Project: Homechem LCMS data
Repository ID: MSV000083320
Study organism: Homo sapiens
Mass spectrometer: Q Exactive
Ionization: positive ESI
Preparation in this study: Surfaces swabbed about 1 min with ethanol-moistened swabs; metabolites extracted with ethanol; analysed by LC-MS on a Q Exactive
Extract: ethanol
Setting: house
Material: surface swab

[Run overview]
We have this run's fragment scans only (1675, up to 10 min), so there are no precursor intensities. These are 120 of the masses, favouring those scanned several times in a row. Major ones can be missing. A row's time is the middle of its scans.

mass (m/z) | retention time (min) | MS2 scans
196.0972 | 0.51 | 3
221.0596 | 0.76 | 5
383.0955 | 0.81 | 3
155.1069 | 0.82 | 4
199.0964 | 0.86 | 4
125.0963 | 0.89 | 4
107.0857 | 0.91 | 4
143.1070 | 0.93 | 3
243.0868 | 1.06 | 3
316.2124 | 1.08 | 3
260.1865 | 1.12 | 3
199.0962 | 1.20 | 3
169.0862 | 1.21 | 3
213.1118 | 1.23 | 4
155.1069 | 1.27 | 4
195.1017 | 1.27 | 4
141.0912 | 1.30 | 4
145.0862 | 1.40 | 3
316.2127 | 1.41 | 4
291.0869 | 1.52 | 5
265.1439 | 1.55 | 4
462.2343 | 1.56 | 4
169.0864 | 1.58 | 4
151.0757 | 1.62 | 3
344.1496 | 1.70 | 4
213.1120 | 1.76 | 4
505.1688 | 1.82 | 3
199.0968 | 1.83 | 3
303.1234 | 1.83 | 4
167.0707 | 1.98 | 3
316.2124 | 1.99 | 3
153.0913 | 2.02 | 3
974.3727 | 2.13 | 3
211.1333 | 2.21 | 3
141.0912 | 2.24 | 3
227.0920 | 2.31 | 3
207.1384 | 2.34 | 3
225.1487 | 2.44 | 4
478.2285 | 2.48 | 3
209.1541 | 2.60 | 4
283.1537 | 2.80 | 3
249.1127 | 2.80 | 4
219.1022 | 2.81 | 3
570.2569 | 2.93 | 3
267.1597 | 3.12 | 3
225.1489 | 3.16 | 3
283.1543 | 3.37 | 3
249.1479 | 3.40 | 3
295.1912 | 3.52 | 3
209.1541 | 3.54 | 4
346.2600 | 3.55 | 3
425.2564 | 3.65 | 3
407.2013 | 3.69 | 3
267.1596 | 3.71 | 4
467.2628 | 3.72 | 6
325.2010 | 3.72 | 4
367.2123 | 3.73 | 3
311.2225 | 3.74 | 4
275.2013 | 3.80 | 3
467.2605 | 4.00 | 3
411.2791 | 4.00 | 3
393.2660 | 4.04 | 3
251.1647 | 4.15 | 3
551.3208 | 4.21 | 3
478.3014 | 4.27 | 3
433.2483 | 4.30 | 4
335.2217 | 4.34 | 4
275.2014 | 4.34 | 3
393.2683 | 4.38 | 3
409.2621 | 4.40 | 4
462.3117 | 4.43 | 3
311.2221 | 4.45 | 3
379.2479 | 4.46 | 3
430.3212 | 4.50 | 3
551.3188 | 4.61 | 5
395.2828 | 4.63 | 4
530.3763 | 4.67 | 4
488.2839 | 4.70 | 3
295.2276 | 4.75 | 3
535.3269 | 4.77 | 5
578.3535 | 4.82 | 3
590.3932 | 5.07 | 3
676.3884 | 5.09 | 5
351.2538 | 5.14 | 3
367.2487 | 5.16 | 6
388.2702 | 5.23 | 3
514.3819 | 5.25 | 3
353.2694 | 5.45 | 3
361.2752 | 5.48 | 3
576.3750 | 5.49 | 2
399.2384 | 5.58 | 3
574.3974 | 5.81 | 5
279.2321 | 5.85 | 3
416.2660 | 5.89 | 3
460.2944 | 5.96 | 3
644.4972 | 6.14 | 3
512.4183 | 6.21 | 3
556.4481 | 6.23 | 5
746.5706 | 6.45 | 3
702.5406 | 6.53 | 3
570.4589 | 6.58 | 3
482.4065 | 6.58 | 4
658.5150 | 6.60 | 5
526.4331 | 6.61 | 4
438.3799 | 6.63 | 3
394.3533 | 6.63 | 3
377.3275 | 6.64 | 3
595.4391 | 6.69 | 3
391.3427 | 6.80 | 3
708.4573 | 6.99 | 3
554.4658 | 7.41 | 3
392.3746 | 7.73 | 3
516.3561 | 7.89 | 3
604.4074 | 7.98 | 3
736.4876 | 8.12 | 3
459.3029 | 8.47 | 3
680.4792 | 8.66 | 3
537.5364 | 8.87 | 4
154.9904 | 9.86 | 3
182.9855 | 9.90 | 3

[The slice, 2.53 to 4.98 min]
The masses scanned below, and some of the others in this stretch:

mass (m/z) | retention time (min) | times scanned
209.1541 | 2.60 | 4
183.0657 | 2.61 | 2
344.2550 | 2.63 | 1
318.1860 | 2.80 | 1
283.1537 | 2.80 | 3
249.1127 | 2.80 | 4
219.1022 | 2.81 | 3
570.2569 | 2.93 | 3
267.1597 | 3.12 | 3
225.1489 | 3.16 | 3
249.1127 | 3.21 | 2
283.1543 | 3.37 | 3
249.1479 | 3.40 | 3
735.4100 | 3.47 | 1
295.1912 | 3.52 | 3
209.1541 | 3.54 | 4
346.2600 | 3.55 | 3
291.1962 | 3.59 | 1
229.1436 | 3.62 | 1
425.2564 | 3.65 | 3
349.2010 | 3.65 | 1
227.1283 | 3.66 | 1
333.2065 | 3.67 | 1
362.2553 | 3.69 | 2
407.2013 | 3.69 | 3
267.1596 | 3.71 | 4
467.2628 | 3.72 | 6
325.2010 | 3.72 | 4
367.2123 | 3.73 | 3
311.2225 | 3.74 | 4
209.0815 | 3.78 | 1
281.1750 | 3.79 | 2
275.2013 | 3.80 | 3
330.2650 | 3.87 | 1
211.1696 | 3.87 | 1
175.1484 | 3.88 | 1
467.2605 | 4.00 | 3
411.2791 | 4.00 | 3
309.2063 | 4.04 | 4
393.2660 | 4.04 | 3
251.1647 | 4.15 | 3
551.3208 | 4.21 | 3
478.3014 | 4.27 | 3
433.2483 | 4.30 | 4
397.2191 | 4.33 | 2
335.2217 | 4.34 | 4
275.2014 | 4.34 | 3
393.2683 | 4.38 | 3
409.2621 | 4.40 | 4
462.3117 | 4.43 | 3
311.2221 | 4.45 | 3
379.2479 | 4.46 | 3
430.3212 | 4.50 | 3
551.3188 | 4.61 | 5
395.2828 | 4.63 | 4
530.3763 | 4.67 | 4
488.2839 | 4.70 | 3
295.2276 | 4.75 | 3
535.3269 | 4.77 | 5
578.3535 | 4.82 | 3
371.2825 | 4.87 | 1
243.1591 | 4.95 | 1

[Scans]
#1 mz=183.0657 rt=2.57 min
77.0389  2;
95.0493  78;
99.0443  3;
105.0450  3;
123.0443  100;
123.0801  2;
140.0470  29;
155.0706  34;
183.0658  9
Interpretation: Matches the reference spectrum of Syringaldehyde. Formula C9H10O4, ion [M+H]+, structure COc1cc(C=O)cc(OC)c1O. No standard was run, so an isomer is possible. (Benzenoids / Phenols).
Peak formulas, by exact mass: 77.0389 = C6H5+ phenyl; 95.0493 = C6H7O+; 123.0443 = C7H7O2+; 140.0470 = C7H8O3+•; 155.0706 = C8H11O3+; 183.0658 = C9H11O4+ precursor

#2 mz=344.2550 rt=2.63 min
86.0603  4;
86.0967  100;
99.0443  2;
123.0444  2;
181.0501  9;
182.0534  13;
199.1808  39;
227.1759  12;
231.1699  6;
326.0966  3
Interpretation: Ion C17H34N3O4+, likely [M+H]+ of C17H33N3O4; structure open.
Chance of each structure for C17H33N3O4 [M+H]+: Ile-Ile-Val, CCC(C)C(N)C(=O)NC(C(=O)NC(C(=O)O)C(C)C)C(C)CC, p=0.18; Leu-Ile-Val, CCC(C)C(NC(=O)C(N)CC(C)C)C(=O)NC(C(=O)O)C(C)C, p=0.07; Ile-Leu-Val, CCC(C)C(N)C(=O)NC(CC(C)C)C(=O)NC(C(=O)O)C(C)C, p=0.07; Leu-Leu-Val, CC(C)CC(N)C(=O)NC(CC(C)C)C(=O)NC(C(=O)O)C(C)C, p=0.05; none of these, p=0.63
Peak formulas, by exact mass: 86.0967 = C5H12N+; 181.0501 = C9H9O4+; 199.1808 = C11H23N2O+; 227.1759 = C12H23N2O2+; 231.1699 = C11H23N2O3+

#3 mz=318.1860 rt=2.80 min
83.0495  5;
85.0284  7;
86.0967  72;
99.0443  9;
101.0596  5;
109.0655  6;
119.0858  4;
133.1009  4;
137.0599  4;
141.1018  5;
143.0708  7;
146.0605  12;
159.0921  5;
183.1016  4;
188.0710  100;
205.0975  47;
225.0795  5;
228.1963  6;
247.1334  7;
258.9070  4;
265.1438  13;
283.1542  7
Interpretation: Fragments with one fitting formula: 143.0708 C7H11O3+, 109.0655 C7H9O+, 99.0443 C5H7O2+, 86.0967 C5H12N+, 85.0284 C4H5O2+, 83.0495 C5H7O+.

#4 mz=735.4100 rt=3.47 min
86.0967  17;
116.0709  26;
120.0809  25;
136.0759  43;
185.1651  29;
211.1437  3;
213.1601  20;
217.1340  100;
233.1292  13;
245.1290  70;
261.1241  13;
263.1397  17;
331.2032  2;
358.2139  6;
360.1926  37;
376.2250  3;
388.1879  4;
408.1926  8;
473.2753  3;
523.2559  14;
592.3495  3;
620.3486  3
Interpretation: Tentatively CC(C)CC(N)C(=O)NC(C(=O)NC(Cc1ccc(O)cc1)C(=O)N1CCCC1C(=O)NC(Cc1ccccc1)C(=O)N1CCCC1C(=O)O)C(C)C or a related isomer (C39H54N6O8, [M+H]+). Class: Polypeptides.
Peak formulas, by exact mass: 86.0967 = C5H12N+; 116.0709 = C5H10NO2+; 120.0809 = C8H10N+; 136.0759 = C8H10NO+; 185.1651 = C10H21N2O+; 213.1601 = C11H21N2O2+; 217.1340 = C13H17N2O+; 233.1292 = C13H17N2O2+; 245.1290 = C14H17N2O2+; 261.1241 = C14H17N2O3+; 263.1397 = C14H19N2O3+; 358.2139 = C20H28N3O3+; 360.1926 = C19H26N3O4+; 388.1879 = C20H26N3O5+; 408.1926 = C23H26N3O4+; 523.2559 = C28H35N4O6+

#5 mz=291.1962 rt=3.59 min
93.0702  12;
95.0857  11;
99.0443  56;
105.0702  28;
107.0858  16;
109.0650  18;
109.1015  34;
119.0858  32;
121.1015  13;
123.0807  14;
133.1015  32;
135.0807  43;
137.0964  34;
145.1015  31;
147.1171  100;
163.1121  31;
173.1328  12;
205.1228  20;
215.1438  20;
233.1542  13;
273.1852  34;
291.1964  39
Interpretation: The ion is C18H27O3+.
Peak formulas, by exact mass: 93.0702 = C7H9+; 95.0857 = C7H11+; 99.0443 = C5H7O2+; 105.0702 = C8H9+; 107.0858 = C8H11+; 109.0650 = C7H9O+; 109.1015 = C8H13+; 119.0858 = C9H11+; 123.0807 = C8H11O+; 133.1015 = C10H13+; 137.0964 = C9H13O+; 145.1015 = C11H13+; 147.1171 = C11H15+; 163.1121 = C11H15O+; 173.1328 = C13H17+; 205.1228 = C13H17O2+; 215.1438 = C15H19O+; 233.1542 = C15H21O2+; 273.1852 = C18H25O2+; 291.1964 = C18H27O3+ precursor

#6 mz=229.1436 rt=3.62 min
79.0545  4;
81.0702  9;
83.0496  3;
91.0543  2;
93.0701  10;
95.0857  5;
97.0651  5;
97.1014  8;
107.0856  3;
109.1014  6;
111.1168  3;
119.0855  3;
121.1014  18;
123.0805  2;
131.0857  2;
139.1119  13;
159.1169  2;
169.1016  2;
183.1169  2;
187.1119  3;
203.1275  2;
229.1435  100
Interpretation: Ion C12H21O4+, likely [M+H]+ of C12H20O4; structure open.
Peak formulas, by exact mass: 79.0545 = C6H7+; 81.0702 = C6H9+; 83.0496 = C5H7O+; 91.0543 = C7H7+; 93.0701 = C7H9+; 95.0857 = C7H11+; 97.0651 = C6H9O+; 97.1014 = C7H13+; 107.0856 = C8H11+; 109.1014 = C8H13+; 111.1168 = C8H15+; 119.0855 = C9H11+; 123.0805 = C8H11O+; 131.0857 = C10H11+; 139.1119 = C9H15O+; 203.1275 = C10H19O4+; 229.1435 = C12H21O4+ precursor

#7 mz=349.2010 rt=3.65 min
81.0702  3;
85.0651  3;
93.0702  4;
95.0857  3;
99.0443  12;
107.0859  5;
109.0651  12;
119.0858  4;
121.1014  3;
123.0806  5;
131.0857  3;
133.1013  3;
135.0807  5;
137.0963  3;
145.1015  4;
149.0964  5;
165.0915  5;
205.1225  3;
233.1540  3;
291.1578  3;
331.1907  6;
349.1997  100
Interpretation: The ion is C20H29O5+.
Peak formulas, by exact mass: 81.0702 = C6H9+; 85.0651 = C5H9O+; 93.0702 = C7H9+; 95.0857 = C7H11+; 99.0443 = C5H7O2+; 107.0859 = C8H11+; 109.0651 = C7H9O+; 119.0858 = C9H11+; 123.0806 = C8H11O+; 131.0857 = C10H11+; 133.1013 = C10H13+; 137.0963 = C9H13O+; 145.1015 = C11H13+; 149.0964 = C10H13O+; 165.0915 = C10H13O2+; 205.1225 = C13H17O2+; 233.1540 = C15H21O2+; 331.1907 = C20H27O4+; 349.1997 = C20H29O5+ precursor

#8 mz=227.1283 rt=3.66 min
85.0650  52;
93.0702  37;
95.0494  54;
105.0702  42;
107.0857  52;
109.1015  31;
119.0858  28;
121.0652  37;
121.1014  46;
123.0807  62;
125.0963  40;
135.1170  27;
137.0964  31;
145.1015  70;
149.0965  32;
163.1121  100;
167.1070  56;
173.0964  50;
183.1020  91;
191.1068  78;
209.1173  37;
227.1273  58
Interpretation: The ion is C12H19O4+. May be an in-source fragment.
Peak formulas, by exact mass: 85.0650 = C5H9O+; 93.0702 = C7H9+; 95.0494 = C6H7O+; 105.0702 = C8H9+; 107.0857 = C8H11+; 109.1015 = C8H13+; 119.0858 = C9H11+; 121.0652 = C8H9O+; 123.0807 = C8H11O+; 135.1170 = C10H15+; 137.0964 = C9H13O+; 145.1015 = C11H13+; 149.0965 = C10H13O+; 163.1121 = C11H15O+; 167.1070 = C10H15O2+; 173.0964 = C12H13O+; 183.1020 = C10H15O3+; 191.1068 = C12H15O2+; 209.1173 = C12H17O3+; 227.1273 = C12H19O4+ precursor

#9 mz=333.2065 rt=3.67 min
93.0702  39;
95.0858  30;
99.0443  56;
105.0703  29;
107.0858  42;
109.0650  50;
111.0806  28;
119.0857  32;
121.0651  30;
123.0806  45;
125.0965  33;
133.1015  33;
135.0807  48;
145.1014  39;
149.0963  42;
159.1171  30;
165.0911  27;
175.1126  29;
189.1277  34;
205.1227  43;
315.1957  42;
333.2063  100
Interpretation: The ion is C20H29O4+.
Peak formulas, by exact mass: 93.0702 = C7H9+; 95.0858 = C7H11+; 99.0443 = C5H7O2+; 105.0703 = C8H9+; 107.0858 = C8H11+; 109.0650 = C7H9O+; 111.0806 = C7H11O+; 119.0857 = C9H11+; 121.0651 = C8H9O+; 123.0806 = C8H11O+; 133.1015 = C10H13+; 145.1014 = C11H13+; 149.0963 = C10H13O+; 159.1171 = C12H15+; 165.0911 = C10H13O2+; 175.1126 = C12H15O+; 189.1277 = C13H17O+; 205.1227 = C13H17O2+; 315.1957 = C20H27O3+; 333.2063 = C20H29O4+ precursor

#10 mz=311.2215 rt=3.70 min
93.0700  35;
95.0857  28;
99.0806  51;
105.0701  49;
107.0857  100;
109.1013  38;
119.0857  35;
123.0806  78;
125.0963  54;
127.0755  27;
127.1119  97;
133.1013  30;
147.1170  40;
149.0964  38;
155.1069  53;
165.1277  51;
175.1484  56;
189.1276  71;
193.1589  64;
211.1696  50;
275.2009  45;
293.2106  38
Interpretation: The ion is C18H31O4+.
Peak formulas, by exact mass: 93.0700 = C7H9+; 95.0857 = C7H11+; 99.0806 = C6H11O+; 105.0701 = C8H9+; 107.0857 = C8H11+; 109.1013 = C8H13+; 119.0857 = C9H11+; 123.0806 = C8H11O+; 127.0755 = C7H11O2+; 127.1119 = C8H15O+; 133.1013 = C10H13+; 147.1170 = C11H15+; 149.0964 = C10H13O+; 155.1069 = C9H15O2+; 165.1277 = C11H17O+; 175.1484 = C13H19+; 193.1589 = C13H21O+; 211.1696 = C13H23O2+; 275.2009 = C18H27O2+; 293.2106 = C18H29O3+

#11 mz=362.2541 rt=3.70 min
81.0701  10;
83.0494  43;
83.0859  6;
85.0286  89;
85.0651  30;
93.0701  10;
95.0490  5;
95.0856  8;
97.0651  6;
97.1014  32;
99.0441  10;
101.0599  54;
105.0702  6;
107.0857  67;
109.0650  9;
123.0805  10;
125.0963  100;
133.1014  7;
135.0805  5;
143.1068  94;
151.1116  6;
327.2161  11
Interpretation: Ion C18H36NO6+, likely [M+NH4]+ of C18H32O6; structure open.
Peak formulas, by exact mass: 81.0701 = C6H9+; 83.0494 = C5H7O+; 83.0859 = C6H11+; 85.0286 = C4H5O2+; 85.0651 = C5H9O+; 93.0701 = C7H9+; 95.0490 = C6H7O+; 95.0856 = C7H11+; 97.0651 = C6H9O+; 97.1014 = C7H13+; 99.0441 = C5H7O2+; 101.0599 = C5H9O2+; 105.0702 = C8H9+; 107.0857 = C8H11+; 109.0650 = C7H9O+; 123.0805 = C8H11O+; 133.1014 = C10H13+; 143.1068 = C8H15O2+; 151.1116 = C10H15O+; 327.2161 = C18H31O5+

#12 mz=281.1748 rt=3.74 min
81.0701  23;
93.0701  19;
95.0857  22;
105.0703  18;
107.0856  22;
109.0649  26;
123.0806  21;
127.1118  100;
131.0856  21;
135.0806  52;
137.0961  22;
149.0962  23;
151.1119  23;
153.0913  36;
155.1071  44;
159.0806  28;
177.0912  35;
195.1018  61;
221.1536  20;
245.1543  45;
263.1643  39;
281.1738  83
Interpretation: The ion is C16H25O4+.
Peak formulas, by exact mass: 81.0701 = C6H9+; 93.0701 = C7H9+; 95.0857 = C7H11+; 105.0703 = C8H9+; 107.0856 = C8H11+; 109.0649 = C7H9O+; 123.0806 = C8H11O+; 127.1118 = C8H15O+; 131.0856 = C10H11+; 137.0961 = C9H13O+; 149.0962 = C10H13O+; 151.1119 = C10H15O+; 153.0913 = C9H13O2+; 155.1071 = C9H15O2+; 177.0912 = C11H13O2+; 195.1018 = C11H15O3+; 221.1536 = C14H21O2+; 245.1543 = C16H21O2+; 263.1643 = C16H23O3+; 281.1738 = C16H25O4+ precursor

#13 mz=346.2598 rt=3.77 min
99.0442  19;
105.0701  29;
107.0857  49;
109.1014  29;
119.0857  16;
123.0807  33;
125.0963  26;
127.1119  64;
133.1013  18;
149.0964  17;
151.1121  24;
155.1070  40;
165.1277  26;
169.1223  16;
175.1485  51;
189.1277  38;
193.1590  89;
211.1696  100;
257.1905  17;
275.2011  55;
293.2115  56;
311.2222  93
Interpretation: Ion C18H36NO5+, likely [M+NH4]+ of C18H32O5; structure open.
Peak formulas, by exact mass: 99.0442 = C5H7O2+; 105.0701 = C8H9+; 107.0857 = C8H11+; 109.1014 = C8H13+; 119.0857 = C9H11+; 123.0807 = C8H11O+; 127.1119 = C8H15O+; 133.1013 = C10H13+; 149.0964 = C10H13O+; 151.1121 = C10H15O+; 155.1070 = C9H15O2+; 165.1277 = C11H17O+; 169.1223 = C10H17O2+; 175.1485 = C13H19+; 189.1277 = C13H17O+; 211.1696 = C13H23O2+; 257.1905 = C18H25O+; 275.2011 = C18H27O2+; 293.2115 = C18H29O3+; 311.2222 = C18H31O4+

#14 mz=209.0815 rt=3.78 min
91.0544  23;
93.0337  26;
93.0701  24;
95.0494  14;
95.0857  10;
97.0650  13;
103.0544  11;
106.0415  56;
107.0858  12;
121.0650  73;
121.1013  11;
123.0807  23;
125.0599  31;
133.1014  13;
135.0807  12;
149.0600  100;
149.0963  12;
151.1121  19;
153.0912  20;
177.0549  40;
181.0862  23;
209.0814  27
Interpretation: The ion is C11H13O4+.
Peak formulas, by exact mass: 91.0544 = C7H7+; 93.0337 = C6H5O+; 93.0701 = C7H9+; 95.0494 = C6H7O+; 95.0857 = C7H11+; 97.0650 = C6H9O+; 103.0544 = C8H7+; 106.0415 = C7H6O+•; 107.0858 = C8H11+; 121.0650 = C8H9O+; 123.0807 = C8H11O+; 125.0599 = C7H9O2+; 149.0600 = C9H9O2+; 153.0912 = C9H13O2+; 177.0549 = C10H9O3+; 181.0862 = C10H13O3+; 209.0814 = C11H13O4+ precursor

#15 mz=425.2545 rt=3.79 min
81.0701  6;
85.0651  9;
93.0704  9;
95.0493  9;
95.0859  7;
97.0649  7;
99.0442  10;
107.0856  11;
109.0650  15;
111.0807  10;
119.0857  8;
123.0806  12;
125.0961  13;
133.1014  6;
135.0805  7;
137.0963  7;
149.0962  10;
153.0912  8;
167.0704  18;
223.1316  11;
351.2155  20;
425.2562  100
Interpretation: Formula only (level 4): ion C23H37O7+; adduct uncertain.
Peak formulas, by exact mass: 81.0701 = C6H9+; 85.0651 = C5H9O+; 93.0704 = C7H9+; 95.0493 = C6H7O+; 95.0859 = C7H11+; 97.0649 = C6H9O+; 99.0442 = C5H7O2+; 107.0856 = C8H11+; 109.0650 = C7H9O+; 111.0807 = C7H11O+; 119.0857 = C9H11+; 123.0806 = C8H11O+; 133.1014 = C10H13+; 137.0963 = C9H13O+; 149.0962 = C10H13O+; 153.0912 = C9H13O2+; 167.0704 = C9H11O3+; 351.2155 = C20H31O5+; 425.2562 = C23H37O7+ precursor

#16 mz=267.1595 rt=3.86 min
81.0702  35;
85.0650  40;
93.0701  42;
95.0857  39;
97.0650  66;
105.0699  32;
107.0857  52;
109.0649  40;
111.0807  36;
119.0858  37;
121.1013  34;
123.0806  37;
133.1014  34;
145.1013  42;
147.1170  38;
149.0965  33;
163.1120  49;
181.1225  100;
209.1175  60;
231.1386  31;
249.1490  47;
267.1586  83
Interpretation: The ion is C15H23O4+.
Peak formulas, by exact mass: 81.0702 = C6H9+; 85.0650 = C5H9O+; 93.0701 = C7H9+; 95.0857 = C7H11+; 97.0650 = C6H9O+; 105.0699 = C8H9+; 107.0857 = C8H11+; 109.0649 = C7H9O+; 111.0807 = C7H11O+; 119.0858 = C9H11+; 123.0806 = C8H11O+; 133.1014 = C10H13+; 145.1013 = C11H13+; 147.1170 = C11H15+; 149.0965 = C10H13O+; 163.1120 = C11H15O+; 181.1225 = C11H17O2+; 209.1175 = C12H17O3+; 231.1386 = C15H19O2+; 249.1490 = C15H21O3+; 267.1586 = C15H23O4+ precursor

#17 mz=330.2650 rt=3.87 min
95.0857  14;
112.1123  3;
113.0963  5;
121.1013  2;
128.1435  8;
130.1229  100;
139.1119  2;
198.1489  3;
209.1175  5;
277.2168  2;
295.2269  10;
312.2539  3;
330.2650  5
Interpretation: The ion is C18H36NO4+.
Peak formulas, by exact mass: 95.0857 = C7H11+; 113.0963 = C7H13O+; 128.1435 = C8H18N+; 130.1229 = C7H16NO+; 295.2269 = C18H31O3+; 330.2650 = C18H36NO4+ precursor

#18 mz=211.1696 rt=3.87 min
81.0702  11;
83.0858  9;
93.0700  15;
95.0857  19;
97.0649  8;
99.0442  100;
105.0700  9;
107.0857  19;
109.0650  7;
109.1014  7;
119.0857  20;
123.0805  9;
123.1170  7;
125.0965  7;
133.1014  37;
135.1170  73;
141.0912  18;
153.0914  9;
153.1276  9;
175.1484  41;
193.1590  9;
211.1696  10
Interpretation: Ion C13H23O2+, likely [M+H]+ of C13H22O2; structure open.
Peak formulas, by exact mass: 81.0702 = C6H9+; 83.0858 = C6H11+; 93.0700 = C7H9+; 95.0857 = C7H11+; 97.0649 = C6H9O+; 99.0442 = C5H7O2+; 105.0700 = C8H9+; 107.0857 = C8H11+; 109.0650 = C7H9O+; 109.1014 = C8H13+; 123.0805 = C8H11O+; 123.1170 = C9H15+; 133.1014 = C10H13+; 135.1170 = C10H15+; 141.0912 = C8H13O2+; 153.0914 = C9H13O2+; 153.1276 = C10H17O+; 175.1484 = C13H19+; 193.1590 = C13H21O+; 211.1696 = C13H23O2+ precursor

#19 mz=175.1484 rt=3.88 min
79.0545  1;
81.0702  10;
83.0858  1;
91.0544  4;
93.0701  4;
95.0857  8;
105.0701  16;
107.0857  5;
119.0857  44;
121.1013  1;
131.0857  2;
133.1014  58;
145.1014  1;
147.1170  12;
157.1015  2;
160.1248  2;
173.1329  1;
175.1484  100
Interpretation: Appears at about the same time as scan 18, and the two masses fit one molecule, C13H22O2, as [M+H]+ there and [M+H-2H2O]+ here. That would make the ion C13H19+.
Chance of each structure for C13H20O [M+H-H2O]+: 2,5,5-trimethyl-1,3,6,7-tetrahydronaphthalen-2-ol, CC1(O)CC=C2C(=CCCC2(C)C)C1, p=0.12; CC1=CC2=CC(O)CC(C)(C)C2CC1 (in silico), p=0.03; none of these, p=0.85
Peak formulas, by exact mass: 81.0702 = C6H9+; 91.0544 = C7H7+; 93.0701 = C7H9+; 95.0857 = C7H11+; 105.0701 = C8H9+; 107.0857 = C8H11+; 119.0857 = C9H11+; 133.1014 = C10H13+; 147.1170 = C11H15+; 175.1484 = C13H19+ precursor

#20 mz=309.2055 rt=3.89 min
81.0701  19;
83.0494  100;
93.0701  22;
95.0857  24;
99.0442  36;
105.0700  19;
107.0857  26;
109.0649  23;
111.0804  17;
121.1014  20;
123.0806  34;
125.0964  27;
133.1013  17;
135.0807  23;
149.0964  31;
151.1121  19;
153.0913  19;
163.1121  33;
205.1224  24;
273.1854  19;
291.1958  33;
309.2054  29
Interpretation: Ion C18H29O4+, likely [M+H]+ of C18H28O4; structure open.
Peak formulas, by exact mass: 81.0701 = C6H9+; 83.0494 = C5H7O+; 93.0701 = C7H9+; 95.0857 = C7H11+; 99.0442 = C5H7O2+; 105.0700 = C8H9+; 107.0857 = C8H11+; 109.0649 = C7H9O+; 111.0804 = C7H11O+; 123.0806 = C8H11O+; 133.1013 = C10H13+; 149.0964 = C10H13O+; 151.1121 = C10H15O+; 153.0913 = C9H13O2+; 163.1121 = C11H15O+; 205.1224 = C13H17O2+; 273.1854 = C18H25O2+; 291.1958 = C18H27O3+; 309.2054 = C18H29O4+ precursor

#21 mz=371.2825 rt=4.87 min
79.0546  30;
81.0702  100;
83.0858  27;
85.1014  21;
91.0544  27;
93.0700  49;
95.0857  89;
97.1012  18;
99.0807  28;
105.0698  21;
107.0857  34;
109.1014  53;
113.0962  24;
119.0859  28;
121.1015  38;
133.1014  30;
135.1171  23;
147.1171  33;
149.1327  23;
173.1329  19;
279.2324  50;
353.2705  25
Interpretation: Fragments with one fitting formula: 149.1327 C11H17+, 147.1171 C11H15+, 135.1171 C10H15+, 133.1014 C10H13+, 119.0859 C9H11+, 113.0962 C7H13O+, 109.1014 C8H13+, 107.0857 C8H11+, 105.0698 C8H9+, 99.0807 C6H11O+, 97.1012 C7H13+, 95.0857 C7H11+, 93.0700 C7H9+, 91.0544 C7H7+, 85.1014 C6H13+, 83.0858 C6H11+, 81.0702 C6H9+, 79.0546 C6H7+. Formula candidates: C22H35N4O+, score 0.41.

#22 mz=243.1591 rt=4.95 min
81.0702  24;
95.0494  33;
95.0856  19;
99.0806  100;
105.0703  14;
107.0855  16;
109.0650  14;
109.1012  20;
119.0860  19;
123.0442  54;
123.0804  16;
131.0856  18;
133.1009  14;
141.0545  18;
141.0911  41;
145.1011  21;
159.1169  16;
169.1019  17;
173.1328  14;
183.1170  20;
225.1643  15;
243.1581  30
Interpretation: Best ion formula, uncertain: C13H23O4+.
Peak formulas, by exact mass: 81.0702 = C6H9+; 95.0494 = C6H7O+; 95.0856 = C7H11+; 99.0806 = C6H11O+; 105.0703 = C8H9+; 107.0855 = C8H11+; 109.0650 = C7H9O+; 109.1012 = C8H13+; 119.0860 = C9H11+; 123.0442 = C7H7O2+; 123.0804 = C8H11O+; 131.0856 = C10H11+; 133.1009 = C10H13+; 141.0545 = C7H9O3+; 141.0911 = C8H13O2+; 145.1011 = C11H13+; 159.1169 = C12H15+; 243.1581 = C13H23O4+ precursor

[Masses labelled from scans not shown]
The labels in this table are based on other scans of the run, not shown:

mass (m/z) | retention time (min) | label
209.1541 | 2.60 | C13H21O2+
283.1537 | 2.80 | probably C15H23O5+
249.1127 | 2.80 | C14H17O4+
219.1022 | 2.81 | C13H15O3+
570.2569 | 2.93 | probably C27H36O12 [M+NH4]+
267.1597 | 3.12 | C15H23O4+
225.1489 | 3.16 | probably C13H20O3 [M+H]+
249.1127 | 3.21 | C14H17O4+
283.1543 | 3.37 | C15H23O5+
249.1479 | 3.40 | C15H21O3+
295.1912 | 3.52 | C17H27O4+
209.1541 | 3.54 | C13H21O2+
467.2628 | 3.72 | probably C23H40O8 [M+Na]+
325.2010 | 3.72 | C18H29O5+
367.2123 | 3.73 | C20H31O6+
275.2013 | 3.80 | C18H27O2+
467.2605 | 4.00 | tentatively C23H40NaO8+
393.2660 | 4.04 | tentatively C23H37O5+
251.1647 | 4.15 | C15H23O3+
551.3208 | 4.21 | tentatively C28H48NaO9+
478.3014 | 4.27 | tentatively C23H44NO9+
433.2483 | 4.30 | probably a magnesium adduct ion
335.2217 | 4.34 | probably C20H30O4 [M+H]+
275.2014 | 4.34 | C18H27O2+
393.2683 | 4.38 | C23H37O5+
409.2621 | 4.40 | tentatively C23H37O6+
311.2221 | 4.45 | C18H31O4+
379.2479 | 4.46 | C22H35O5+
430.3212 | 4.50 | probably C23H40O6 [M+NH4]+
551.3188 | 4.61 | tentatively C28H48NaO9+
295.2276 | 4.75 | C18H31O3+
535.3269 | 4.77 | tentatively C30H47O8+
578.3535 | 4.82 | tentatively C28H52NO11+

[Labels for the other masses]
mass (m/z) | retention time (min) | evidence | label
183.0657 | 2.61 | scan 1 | putatively Syringaldehyde, C9H10O4 [M+H]+
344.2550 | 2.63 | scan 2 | probably C17H33N3O4 [M+H]+
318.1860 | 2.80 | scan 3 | not assigned
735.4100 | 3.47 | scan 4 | tentatively CC(C)CC(N)C(=O)NC(C(=O)NC(Cc1ccc(O)cc1)C(=O)N1CCCC1C(=O)NC(Cc1ccccc1)C(=O)N1CCCC1C(=O)O)C(C)C or an isomer, C39H54N6O8 [M+H]+
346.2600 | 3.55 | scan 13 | probably C18H32O5 [M+NH4]+
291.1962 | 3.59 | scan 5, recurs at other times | C18H27O3+ (perhaps background, or a peak's tail)
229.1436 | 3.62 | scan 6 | probably C12H20O4 [M+H]+
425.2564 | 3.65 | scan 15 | C23H37O7+
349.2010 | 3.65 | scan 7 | C20H29O5+
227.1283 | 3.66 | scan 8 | C12H19O4+
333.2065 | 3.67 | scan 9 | C20H29O4+
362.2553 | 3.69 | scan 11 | probably C18H32O6 [M+NH4]+
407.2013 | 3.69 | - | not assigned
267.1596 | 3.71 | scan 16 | C15H23O4+
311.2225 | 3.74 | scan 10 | C18H31O4+
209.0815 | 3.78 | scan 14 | C11H13O4+
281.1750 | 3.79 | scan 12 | C16H25O4+
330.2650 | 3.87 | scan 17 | C18H36NO4+
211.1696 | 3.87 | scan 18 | probably C13H22O2 [M+H]+
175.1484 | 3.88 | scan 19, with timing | probably [M+H-2H2O]+ of the molecule that gives 211.1696 (C13H22O2)
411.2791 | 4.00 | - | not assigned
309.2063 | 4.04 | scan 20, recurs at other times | probably C18H28O4 [M+H]+ (perhaps background, or a peak's tail)
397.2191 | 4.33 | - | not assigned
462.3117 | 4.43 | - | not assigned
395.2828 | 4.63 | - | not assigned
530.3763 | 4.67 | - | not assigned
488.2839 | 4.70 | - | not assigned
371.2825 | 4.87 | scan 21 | not assigned
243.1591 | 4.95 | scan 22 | tentatively C13H23O4+

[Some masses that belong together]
- At 3.87 min, 2 masses probably come from one molecule, C13H22O2: 211.1696 [M+H]+ and 175.1484 [M+H-2H2O]+.